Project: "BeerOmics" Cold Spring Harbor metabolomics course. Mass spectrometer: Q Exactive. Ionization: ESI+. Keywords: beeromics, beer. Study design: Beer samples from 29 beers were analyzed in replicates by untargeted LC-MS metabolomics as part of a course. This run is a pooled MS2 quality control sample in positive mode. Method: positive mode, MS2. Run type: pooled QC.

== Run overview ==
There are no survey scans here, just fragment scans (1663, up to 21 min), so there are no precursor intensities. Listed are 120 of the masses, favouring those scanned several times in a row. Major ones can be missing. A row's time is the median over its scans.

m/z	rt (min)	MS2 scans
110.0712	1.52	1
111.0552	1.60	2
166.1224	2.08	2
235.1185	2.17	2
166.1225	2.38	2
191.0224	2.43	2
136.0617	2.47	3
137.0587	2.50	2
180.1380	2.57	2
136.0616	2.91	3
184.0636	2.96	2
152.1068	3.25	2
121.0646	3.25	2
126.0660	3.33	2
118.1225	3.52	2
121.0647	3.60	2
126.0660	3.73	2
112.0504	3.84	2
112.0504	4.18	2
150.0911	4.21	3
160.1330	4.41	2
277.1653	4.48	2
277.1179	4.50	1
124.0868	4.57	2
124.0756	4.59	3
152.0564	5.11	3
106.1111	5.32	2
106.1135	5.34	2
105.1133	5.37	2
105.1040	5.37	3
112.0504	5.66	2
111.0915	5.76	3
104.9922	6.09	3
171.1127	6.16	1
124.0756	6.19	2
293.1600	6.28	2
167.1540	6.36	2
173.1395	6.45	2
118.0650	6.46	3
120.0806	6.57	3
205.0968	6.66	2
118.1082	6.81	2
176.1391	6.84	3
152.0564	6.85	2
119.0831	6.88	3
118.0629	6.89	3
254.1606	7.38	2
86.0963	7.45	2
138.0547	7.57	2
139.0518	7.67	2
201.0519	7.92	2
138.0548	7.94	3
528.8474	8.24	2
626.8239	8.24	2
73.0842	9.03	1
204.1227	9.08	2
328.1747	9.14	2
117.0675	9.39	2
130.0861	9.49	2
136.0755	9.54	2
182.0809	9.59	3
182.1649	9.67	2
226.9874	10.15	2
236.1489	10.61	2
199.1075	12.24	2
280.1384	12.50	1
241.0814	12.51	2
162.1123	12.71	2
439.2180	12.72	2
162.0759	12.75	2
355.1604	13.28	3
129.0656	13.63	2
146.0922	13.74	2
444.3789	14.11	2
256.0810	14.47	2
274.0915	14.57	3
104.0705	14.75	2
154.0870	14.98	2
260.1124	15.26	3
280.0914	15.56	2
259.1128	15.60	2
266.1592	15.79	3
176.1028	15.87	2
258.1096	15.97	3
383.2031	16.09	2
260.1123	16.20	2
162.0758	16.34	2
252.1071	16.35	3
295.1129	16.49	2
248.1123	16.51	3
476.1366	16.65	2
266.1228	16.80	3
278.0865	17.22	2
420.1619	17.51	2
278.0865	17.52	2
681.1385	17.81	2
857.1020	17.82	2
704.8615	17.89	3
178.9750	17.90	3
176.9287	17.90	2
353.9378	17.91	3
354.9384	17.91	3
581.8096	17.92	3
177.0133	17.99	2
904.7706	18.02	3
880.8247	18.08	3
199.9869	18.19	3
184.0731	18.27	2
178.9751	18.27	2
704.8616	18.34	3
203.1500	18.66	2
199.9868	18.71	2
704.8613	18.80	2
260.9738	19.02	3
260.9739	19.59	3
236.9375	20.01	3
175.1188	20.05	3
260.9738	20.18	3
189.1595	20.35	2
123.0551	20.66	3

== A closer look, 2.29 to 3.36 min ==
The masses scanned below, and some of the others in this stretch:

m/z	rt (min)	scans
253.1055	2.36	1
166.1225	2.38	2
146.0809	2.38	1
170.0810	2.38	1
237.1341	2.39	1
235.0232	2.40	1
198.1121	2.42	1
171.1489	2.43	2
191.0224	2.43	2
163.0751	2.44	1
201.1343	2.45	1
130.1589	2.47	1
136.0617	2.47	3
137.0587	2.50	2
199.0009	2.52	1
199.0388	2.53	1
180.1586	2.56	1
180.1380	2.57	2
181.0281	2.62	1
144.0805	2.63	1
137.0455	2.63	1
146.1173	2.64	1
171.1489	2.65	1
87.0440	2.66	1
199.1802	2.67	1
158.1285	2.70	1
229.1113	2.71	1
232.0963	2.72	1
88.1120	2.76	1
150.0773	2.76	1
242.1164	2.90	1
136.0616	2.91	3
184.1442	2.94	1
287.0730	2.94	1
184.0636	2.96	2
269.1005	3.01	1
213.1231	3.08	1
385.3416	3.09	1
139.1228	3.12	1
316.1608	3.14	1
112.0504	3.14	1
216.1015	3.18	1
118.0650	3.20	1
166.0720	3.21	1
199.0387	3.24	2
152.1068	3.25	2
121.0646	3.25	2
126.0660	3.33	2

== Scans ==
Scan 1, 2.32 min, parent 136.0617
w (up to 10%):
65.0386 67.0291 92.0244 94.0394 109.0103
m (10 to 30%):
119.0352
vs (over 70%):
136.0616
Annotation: Ion formula C5H6N5+; adduct and structure open. Class: Imidazopyrimidines.
Peak formulas, by exact mass: 67.0291: C3H3N2+ | 92.0244: C4H2N3+ | 94.0394: C4H4N3+ | 119.0352: C5H3N4+ | 136.0616: precursor

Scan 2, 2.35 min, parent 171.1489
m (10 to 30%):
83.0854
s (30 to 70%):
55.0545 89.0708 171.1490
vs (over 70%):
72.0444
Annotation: Likely formula C9H18N2O ([M+H]+, ion C9H19N2O+).
Peak formulas, by exact mass: 55.0545: C4H7+ | 72.0444: C3H6NO+ | 83.0854: C6H11+ | 89.0708: C3H9N2O+ | 171.1490: precursor
Ranked candidates for C9H18N2O [M+H]+: 3-Cyclohexyl-1,1-dimethylurea, CN(C)C(=O)NC1CCCCC1, p=0.26 | other, p=0.74

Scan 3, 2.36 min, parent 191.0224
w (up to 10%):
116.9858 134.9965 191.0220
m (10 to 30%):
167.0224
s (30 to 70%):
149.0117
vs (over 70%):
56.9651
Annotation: Probably not a sample metabolite as such: calcium adduct ion, CaC5H11O5+.

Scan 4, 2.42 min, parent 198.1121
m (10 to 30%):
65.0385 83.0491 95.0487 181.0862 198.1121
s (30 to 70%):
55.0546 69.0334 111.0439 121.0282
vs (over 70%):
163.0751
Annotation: Ion formula C10H16NO3+; adduct and structure open.
Peak formulas, by exact mass: 55.0546: C4H7+ | 65.0385: C5H5+ | 69.0334: C4H5O+ | 83.0491: C5H7O+ | 95.0487: C6H7O+ | 111.0439: C6H7O2+ | 121.0282: C7H5O2+ | 163.0751: C10H11O2+ | 181.0862: C10H13O3+ | 198.1121: precursor

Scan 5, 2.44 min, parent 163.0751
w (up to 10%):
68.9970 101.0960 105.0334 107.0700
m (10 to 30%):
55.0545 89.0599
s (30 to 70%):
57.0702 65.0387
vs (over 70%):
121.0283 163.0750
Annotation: Ion formula C10H11O2+; adduct and structure open.
Peak formulas, by exact mass: 55.0545: C4H7+ | 65.0387: C5H5+ | 68.9970: C3HO2+ | 105.0334: C7H5O+ | 121.0283: C7H5O2+ | 163.0750: precursor

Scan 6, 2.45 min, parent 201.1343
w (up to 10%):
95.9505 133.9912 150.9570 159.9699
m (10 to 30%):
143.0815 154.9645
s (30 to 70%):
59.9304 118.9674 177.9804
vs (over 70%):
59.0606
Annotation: Small ions: 143.0815 C6H11N2O2+, 59.0606 C2H7N2+.

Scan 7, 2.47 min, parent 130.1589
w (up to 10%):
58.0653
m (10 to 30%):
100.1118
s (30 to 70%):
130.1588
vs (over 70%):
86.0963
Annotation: Ion formula C8H20N+; adduct and structure open. Class: Organonitrogen compounds.
Peak formulas, by exact mass: 58.0653: C3H8N+ | 86.0963: C5H12N+ | 100.1118: C6H14N+ | 130.1588: precursor

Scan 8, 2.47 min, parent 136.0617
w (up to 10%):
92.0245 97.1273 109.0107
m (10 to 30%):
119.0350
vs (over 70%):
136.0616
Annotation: Ion formula C5H6N5+; adduct and structure open. Class: Imidazopyrimidines.
Peak formulas, by exact mass: 92.0245: C4H2N3+ | 119.0350: C5H3N4+ | 136.0616: precursor

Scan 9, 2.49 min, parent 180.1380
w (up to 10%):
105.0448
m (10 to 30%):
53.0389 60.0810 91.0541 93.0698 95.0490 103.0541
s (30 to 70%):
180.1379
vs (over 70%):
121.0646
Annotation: [M]+ of Candicine (C11H18NO); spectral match. C[N+](C)(C)CCc1ccc(O)cc1. Class: Benzene and substituted derivatives.
Peak formulas, by exact mass: 53.0389: C4H5+ | 60.0810: C3H10N+ protonated trimethylamine | 91.0541: C7H7+ benzyl/tropylium | 93.0698: C7H9+ | 95.0490: C6H7O+ (*c1ccc(O)cc1) | 103.0541: C8H7+ | 121.0646: C8H9O+ (*CCc1ccc(O)cc1) | 180.1379: precursor

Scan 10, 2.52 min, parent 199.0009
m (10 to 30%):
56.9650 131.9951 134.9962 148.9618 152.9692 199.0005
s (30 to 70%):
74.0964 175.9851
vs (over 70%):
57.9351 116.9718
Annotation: Reads as inorganic or metal-containing ion.

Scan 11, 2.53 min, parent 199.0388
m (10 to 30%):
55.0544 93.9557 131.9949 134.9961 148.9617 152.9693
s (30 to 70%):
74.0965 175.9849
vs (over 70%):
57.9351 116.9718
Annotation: Reads as inorganic or metal-containing ion.

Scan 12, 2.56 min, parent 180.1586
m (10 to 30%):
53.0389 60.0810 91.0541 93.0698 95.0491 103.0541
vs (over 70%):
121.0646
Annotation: Small ions: 60.0810 C3H10N+.

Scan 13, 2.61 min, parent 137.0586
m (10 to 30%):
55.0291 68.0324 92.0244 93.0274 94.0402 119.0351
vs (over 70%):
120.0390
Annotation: Small ions: 94.0402 C4H4N3+, 92.0244 C4H2N3+.

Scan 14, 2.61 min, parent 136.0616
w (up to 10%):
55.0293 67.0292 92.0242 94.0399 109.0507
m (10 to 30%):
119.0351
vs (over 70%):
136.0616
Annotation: Ion formula C5H6N5+; adduct and structure open. Class: Imidazopyrimidines.
Peak formulas, by exact mass: 55.0293: C2H3N2+ | 67.0292: C3H3N2+ | 92.0242: C4H2N3+ | 94.0399: C4H4N3+ | 109.0507: C4H5N4+ | 119.0351: C5H3N4+ | 136.0616: precursor

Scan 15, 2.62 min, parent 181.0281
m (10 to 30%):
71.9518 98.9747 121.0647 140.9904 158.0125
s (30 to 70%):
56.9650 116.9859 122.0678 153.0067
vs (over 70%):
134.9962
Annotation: Probably not a sample metabolite as such: calcium adduct ion, CaC6H9N2O2+.

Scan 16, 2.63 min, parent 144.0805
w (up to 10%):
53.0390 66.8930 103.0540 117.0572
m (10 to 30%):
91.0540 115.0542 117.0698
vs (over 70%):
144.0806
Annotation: Ion formula C10H10N+; adduct and structure open.
Peak formulas, by exact mass: 53.0390: C4H5+ | 91.0540: C7H7+ | 103.0540: C8H7+ | 115.0542: C9H7+ | 117.0572: C8H7N+• | 117.0698: C9H9+ | 144.0806: precursor

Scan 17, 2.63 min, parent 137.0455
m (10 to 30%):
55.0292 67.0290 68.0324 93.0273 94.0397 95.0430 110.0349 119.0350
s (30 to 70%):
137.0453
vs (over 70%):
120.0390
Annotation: Likely formula C5H4N4O ([M+H]+, ion C5H5N4O+).

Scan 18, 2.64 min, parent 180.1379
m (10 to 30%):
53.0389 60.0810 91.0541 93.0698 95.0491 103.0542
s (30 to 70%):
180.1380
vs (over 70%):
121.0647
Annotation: [M]+, C11H18NO, C[N+](C)(C)CCc1ccc(O)cc1, Candicine [level 2]. Class: Benzenoids / Benzene and substituted derivatives.
Peak formulas, by exact mass: 53.0389: C4H5+ | 60.0810: C3H10N+ protonated trimethylamine | 91.0541: C7H7+ benzyl/tropylium | 93.0698: C7H9+ | 95.0491: C6H7O+ (*c1ccc(O)cc1) | 103.0542: C8H7+ | 121.0647: C8H9O+ (*CCc1ccc(O)cc1) | 180.1380: precursor

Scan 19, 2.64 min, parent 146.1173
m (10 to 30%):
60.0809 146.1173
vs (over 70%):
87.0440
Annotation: Ion formula C7H16NO2+; adduct and structure open.
Peak formulas, by exact mass: 60.0809: C3H10N+ | 87.0440: C4H7O2+ | 146.1173: precursor
Ranked candidates for C7H16NO2 [M]+: Deoxycarnitine, C[N+](C)(C)CCCC(=O)O, p=0.41 | Acetylcholine, CC(=O)OCC[N+](C)(C)C, p=0.32 | other, p=0.27

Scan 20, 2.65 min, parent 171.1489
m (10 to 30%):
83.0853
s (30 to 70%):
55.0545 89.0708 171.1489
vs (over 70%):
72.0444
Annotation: Likely formula C9H18N2O ([M+H]+, ion C9H19N2O+).
Peak formulas, by exact mass: 55.0545: C4H7+ | 72.0444: C3H6NO+ | 83.0853: C6H11+ | 89.0708: C3H9N2O+ | 171.1489: precursor
Ranked candidates for C9H18N2O [M+H]+: 3-Cyclohexyl-1,1-dimethylurea, CN(C)C(=O)NC1CCCCC1, p=0.14 | other, p=0.86

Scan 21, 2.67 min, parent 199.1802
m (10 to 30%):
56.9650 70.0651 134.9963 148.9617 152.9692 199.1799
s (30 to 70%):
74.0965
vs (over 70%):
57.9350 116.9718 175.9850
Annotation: Tentative composition C11H23N2O+. The call may need more than this one scan. Some main peaks are unassigned, so the spectrum may be mixed.

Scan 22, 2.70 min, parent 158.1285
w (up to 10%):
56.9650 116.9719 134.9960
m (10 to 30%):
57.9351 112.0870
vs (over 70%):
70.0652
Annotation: Likely formula C7H15N3O ([M+H]+, ion C7H16N3O+).
Peak formulas, by exact mass: 70.0652: C4H8N+ | 112.0870: C5H10N3+

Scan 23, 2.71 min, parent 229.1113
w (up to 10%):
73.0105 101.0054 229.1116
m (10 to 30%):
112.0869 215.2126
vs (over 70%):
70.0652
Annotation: Candidate ion formulas, none certain: C9H17N4OS+ 0.65. If right, neutral C9H16N4OS, [M+H]+. Assuming C9H17N4OS+: peaks explained: 112.0869 C5H10N3+, 101.0054 C4H5OS+, 73.0105 C3H5S+, 70.0652 C4H8N+.

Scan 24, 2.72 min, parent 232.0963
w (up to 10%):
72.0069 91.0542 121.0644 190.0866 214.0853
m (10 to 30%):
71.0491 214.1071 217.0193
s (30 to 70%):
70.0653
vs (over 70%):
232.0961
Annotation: Tentative composition C13H14NO3+.
Peak formulas, by exact mass: 70.0653: C4H8N+ | 71.0491: C4H7O+ | 91.0542: C7H7+ | 121.0644: C8H9O+ | 190.0866: C11H12NO2+ | 214.0853: C13H12NO2+ | 232.0961: precursor

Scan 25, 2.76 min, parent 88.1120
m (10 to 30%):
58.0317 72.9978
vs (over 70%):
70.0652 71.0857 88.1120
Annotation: Ion formula C5H14N+; adduct and structure open.

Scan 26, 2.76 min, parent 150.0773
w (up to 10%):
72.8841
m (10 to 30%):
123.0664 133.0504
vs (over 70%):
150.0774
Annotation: Likely formula C6H7N5 ([M+H]+, ion C6H8N5+).
Peak formulas, by exact mass: 123.0664: C5H7N4+ | 133.0504: C6H5N4+ | 150.0774: precursor

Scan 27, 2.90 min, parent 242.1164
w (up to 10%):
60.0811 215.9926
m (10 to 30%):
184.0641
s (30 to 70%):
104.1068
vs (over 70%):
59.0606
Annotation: Small ions: 104.1068 C5H14NO+, 60.0811 C3H10N+, 59.0606 C2H7N2+. Possible markers: 104.1068 (choline).

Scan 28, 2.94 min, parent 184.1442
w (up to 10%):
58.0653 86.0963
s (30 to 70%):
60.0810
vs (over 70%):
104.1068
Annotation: [M]+ of C9H18N3O; best candidate, uncertain: 2-(1H-imidazol-5-ylmethoxy)ethyl-trimethylazanium, C[N+](C)(C)CCOCc1cnc[nH]1.
Peak formulas, by exact mass: 58.0653: C3H8N+ | 60.0810: C3H10N+ | 86.0963: C5H12N+ | 104.1068: C5H14NO+
Ranked candidates for C9H18N3O [M]+: 2-(1H-imidazol-5-ylmethoxy)ethyl-trimethylazanium, C[N+](C)(C)CCOCc1cnc[nH]1, p=0.53 | other, p=0.47

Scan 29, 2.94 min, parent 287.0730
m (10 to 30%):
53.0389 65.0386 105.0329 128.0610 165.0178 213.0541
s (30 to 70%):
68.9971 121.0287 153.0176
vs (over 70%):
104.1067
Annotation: Small ions: 105.0329 C7H5O+, 65.0386 C5H5+, 53.0389 C4H5+. Possible markers: 105.0329 (benzoyl).

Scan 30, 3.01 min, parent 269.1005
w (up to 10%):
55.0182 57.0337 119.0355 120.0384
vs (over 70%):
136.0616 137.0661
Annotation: Small ions: 136.0616 C5H6N5+, 57.0337 C3H5O+. Possible markers: 136.0616 (protonated adenine).

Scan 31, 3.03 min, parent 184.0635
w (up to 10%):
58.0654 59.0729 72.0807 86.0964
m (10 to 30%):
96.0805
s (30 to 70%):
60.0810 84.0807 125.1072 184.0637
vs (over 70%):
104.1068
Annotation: [M+H]+ of C5H13NO4S, probably choline sulfate, C[N+](C)(C)CCOS(=O)(=O)[O-]. Class: Organic sulfuric acids and derivatives.
Peak formulas, by exact mass: 58.0654: C3H8N+ dimethyliminium | 60.0810: C3H10N+ protonated trimethylamine | 72.0807: C4H10N+ | 84.0807: C5H10N+ | 86.0964: C5H12N+ | 104.1068: C5H14NO+ choline | 184.0637: precursor
Ranked candidates for C5H13NO4S [M+H]+: choline sulfate, C[N+](C)(C)CCOS(=O)(=O)[O-], p=0.77 | other, p=0.23

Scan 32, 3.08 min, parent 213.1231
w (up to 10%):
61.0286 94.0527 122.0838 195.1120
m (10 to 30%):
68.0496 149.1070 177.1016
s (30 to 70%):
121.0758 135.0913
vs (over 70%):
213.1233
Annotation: Likely formula C10H16N2O3 ([M+H]+, ion C10H17N2O3+).
Peak formulas, by exact mass: 61.0286: C2H5O2+ | 68.0496: C4H6N+ | 94.0527: C5H6N2+• | 121.0758: C7H9N2+ | 122.0838: C7H10N2+• | 135.0913: C8H11N2+ | 149.1070: C9H13N2+ | 177.1016: C10H13N2O+ | 195.1120: C10H15N2O2+ | 213.1233: precursor

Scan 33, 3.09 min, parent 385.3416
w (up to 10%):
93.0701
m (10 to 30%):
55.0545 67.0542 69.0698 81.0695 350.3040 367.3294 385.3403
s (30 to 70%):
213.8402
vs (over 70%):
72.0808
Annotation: Ion formula C22H45N2O3+; adduct and structure open.
Peak formulas, by exact mass: 55.0545: C4H7+ | 67.0542: C5H7+ | 69.0698: C5H9+ | 72.0808: C4H10N+ | 81.0695: C6H9+ | 93.0701: C7H9+ | 350.3040: C22H40NO2+ | 385.3403: precursor

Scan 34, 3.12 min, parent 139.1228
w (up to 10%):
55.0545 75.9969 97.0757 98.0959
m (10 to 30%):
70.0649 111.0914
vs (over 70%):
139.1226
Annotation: Ion formula C8H15N2+; adduct and structure open.
Peak formulas, by exact mass: 55.0545: C4H7+ | 70.0649: C4H8N+ | 97.0757: C5H9N2+ | 98.0959: C6H12N+ | 111.0914: C6H11N2+ | 139.1226: precursor

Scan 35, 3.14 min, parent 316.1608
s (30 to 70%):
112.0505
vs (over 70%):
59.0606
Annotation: Candidate ion formulas, none certain: C12H22N5O5+ 0.56. If right, neutral C12H21N5O5, [M+H]+. Assuming C12H22N5O5+: fragments: 112.0505 C4H6N3O+, 59.0606 C2H7N2+.

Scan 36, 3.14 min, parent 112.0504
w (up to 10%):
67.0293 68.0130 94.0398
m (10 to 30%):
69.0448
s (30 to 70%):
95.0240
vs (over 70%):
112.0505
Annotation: Putatively Cytosine (C4H5N3O, [M+H]+): N=c1ccnc(O)[nH]1. Class: Diazines.
Peak formulas, by exact mass: 67.0293: C3H3N2+ | 68.0130: C3H2NO+ | 69.0448: C3H5N2+ | 94.0398: C4H4N3+ | 95.0240: C4H3N2O+ | 112.0505: precursor

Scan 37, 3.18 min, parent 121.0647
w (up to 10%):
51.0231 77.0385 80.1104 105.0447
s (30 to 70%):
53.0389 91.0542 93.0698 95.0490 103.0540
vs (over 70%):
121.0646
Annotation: Ion formula C8H9O+; adduct and structure open.
Peak formulas, by exact mass: 51.0231: C4H3+ | 53.0389: C4H5+ | 77.0385: C6H5+ | 91.0542: C7H7+ | 93.0698: C7H9+ | 95.0490: C6H7O+ | 103.0540: C8H7+ | 121.0646: precursor

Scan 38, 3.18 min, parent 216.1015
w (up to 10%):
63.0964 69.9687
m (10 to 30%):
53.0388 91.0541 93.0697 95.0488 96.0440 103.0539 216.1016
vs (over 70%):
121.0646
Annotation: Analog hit: FA 8:2;O amide of tyramine | [M+H-H2O]+ | delta -42.0470 | -C3H6. Ion formula C13H14NO2+.
Peak formulas, by exact mass: 53.0388: C4H5+ | 91.0541: C7H7+ | 93.0697: C7H9+ | 95.0488: C6H7O+ | 96.0440: C5H6NO+ | 103.0539: C8H7+ | 121.0646: C8H9O+ | 216.1016: precursor

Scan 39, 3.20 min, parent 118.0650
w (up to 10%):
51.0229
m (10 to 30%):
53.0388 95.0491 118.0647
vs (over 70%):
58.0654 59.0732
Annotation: Ion formula C8H8N+; adduct and structure open.

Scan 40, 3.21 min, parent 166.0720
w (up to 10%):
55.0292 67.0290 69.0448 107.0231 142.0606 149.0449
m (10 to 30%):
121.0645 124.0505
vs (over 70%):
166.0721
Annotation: [M+H]+ of C6H7N5O; best candidate, uncertain: 7-MeG, Cn1cnc2nc(N)nc(O)c21. Class: Imidazopyrimidines.
Peak formulas, by exact mass: 55.0292: C2H3N2+ | 67.0290: C3H3N2+ | 69.0448: C3H5N2+ | 107.0231: C5H3N2O+ | 124.0505: C5H6N3O+ | 149.0449: C6H5N4O+ | 166.0721: precursor
Ranked candidates for C6H7N5O [M+H]+: 7-MeG, Cn1cnc2nc(N)nc(O)c21, p=0.65 | 9-Methylguanine, Cn1cnc2c(O)nc(N)nc21, p=0.06 | other, p=0.29

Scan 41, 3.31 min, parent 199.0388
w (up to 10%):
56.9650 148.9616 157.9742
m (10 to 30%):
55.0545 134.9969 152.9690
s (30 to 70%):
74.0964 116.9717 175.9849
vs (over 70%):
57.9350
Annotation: Reads as inorganic or metal-containing ion.

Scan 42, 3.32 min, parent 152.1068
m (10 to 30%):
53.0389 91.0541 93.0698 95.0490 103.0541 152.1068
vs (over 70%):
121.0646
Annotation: Ion formula C9H14NO+; adduct and structure open.
Peak formulas, by exact mass: 53.0389: C4H5+ | 91.0541: C7H7+ | 93.0698: C7H9+ | 95.0490: C6H7O+ | 103.0541: C8H7+ | 121.0646: C8H9O+ | 152.1068: precursor

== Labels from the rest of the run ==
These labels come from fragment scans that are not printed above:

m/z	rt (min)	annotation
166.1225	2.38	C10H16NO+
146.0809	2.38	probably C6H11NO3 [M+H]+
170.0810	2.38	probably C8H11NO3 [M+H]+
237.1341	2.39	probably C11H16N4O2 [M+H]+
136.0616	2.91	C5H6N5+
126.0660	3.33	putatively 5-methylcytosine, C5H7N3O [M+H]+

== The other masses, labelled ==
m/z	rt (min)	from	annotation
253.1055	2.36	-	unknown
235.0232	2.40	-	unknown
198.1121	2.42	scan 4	C10H16NO3+
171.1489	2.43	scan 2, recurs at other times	probably C9H18N2O [M+H]+ (perhaps background, or a peak's tail)
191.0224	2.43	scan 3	probably a calcium adduct ion
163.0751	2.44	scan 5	C10H11O2+
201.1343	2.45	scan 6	unknown
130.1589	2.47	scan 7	C8H20N+
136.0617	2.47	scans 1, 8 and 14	C5H6N5+
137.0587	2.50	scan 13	unknown
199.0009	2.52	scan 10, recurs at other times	probably an inorganic or metal-containing ion (perhaps background, or a peak's tail)
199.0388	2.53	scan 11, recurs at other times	probably an inorganic or metal-containing ion (perhaps background, or a peak's tail)
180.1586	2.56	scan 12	unknown
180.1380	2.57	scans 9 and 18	putatively Candicine, C11H18NO [M]+
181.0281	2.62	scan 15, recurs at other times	probably a calcium adduct ion (perhaps background, or a peak's tail)
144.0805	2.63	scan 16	C10H10N+
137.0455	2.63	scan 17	probably C5H4N4O [M+H]+
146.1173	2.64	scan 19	C7H16NO2+
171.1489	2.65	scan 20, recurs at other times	probably C9H18N2O [M+H]+ (perhaps background, or a peak's tail)
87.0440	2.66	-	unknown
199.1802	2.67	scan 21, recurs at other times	tentatively C11H23N2O+ (the spectrum may be mixed) (perhaps background, or a peak's tail)
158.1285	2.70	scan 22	probably C7H15N3O [M+H]+
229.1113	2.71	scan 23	unknown
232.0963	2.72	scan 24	tentatively C13H14NO3+
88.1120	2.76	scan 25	probably C5H14N+
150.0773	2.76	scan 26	probably C6H7N5 [M+H]+
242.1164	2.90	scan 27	unknown
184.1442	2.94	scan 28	tentatively 2-(1H-imidazol-5-ylmethoxy)ethyl-trimethylazanium, C9H18N3O [M]+
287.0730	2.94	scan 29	unknown
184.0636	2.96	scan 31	likely choline sulfate, C5H13NO4S [M+H]+
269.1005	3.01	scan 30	unknown
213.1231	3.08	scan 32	probably C10H16N2O3 [M+H]+
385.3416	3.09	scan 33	C22H45N2O3+
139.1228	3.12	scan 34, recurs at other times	C8H15N2+ (perhaps background, or a peak's tail)
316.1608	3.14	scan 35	unknown
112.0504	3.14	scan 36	putatively Cytosine, C4H5N3O [M+H]+
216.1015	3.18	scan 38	C13H14NO2+
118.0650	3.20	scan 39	probably C8H8N+
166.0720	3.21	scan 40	tentatively 7-MeG, C6H7N5O [M+H]+
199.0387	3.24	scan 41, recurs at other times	probably an inorganic or metal-containing ion (perhaps background, or a peak's tail)
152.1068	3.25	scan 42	C9H14NO+
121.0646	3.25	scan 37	C8H9O+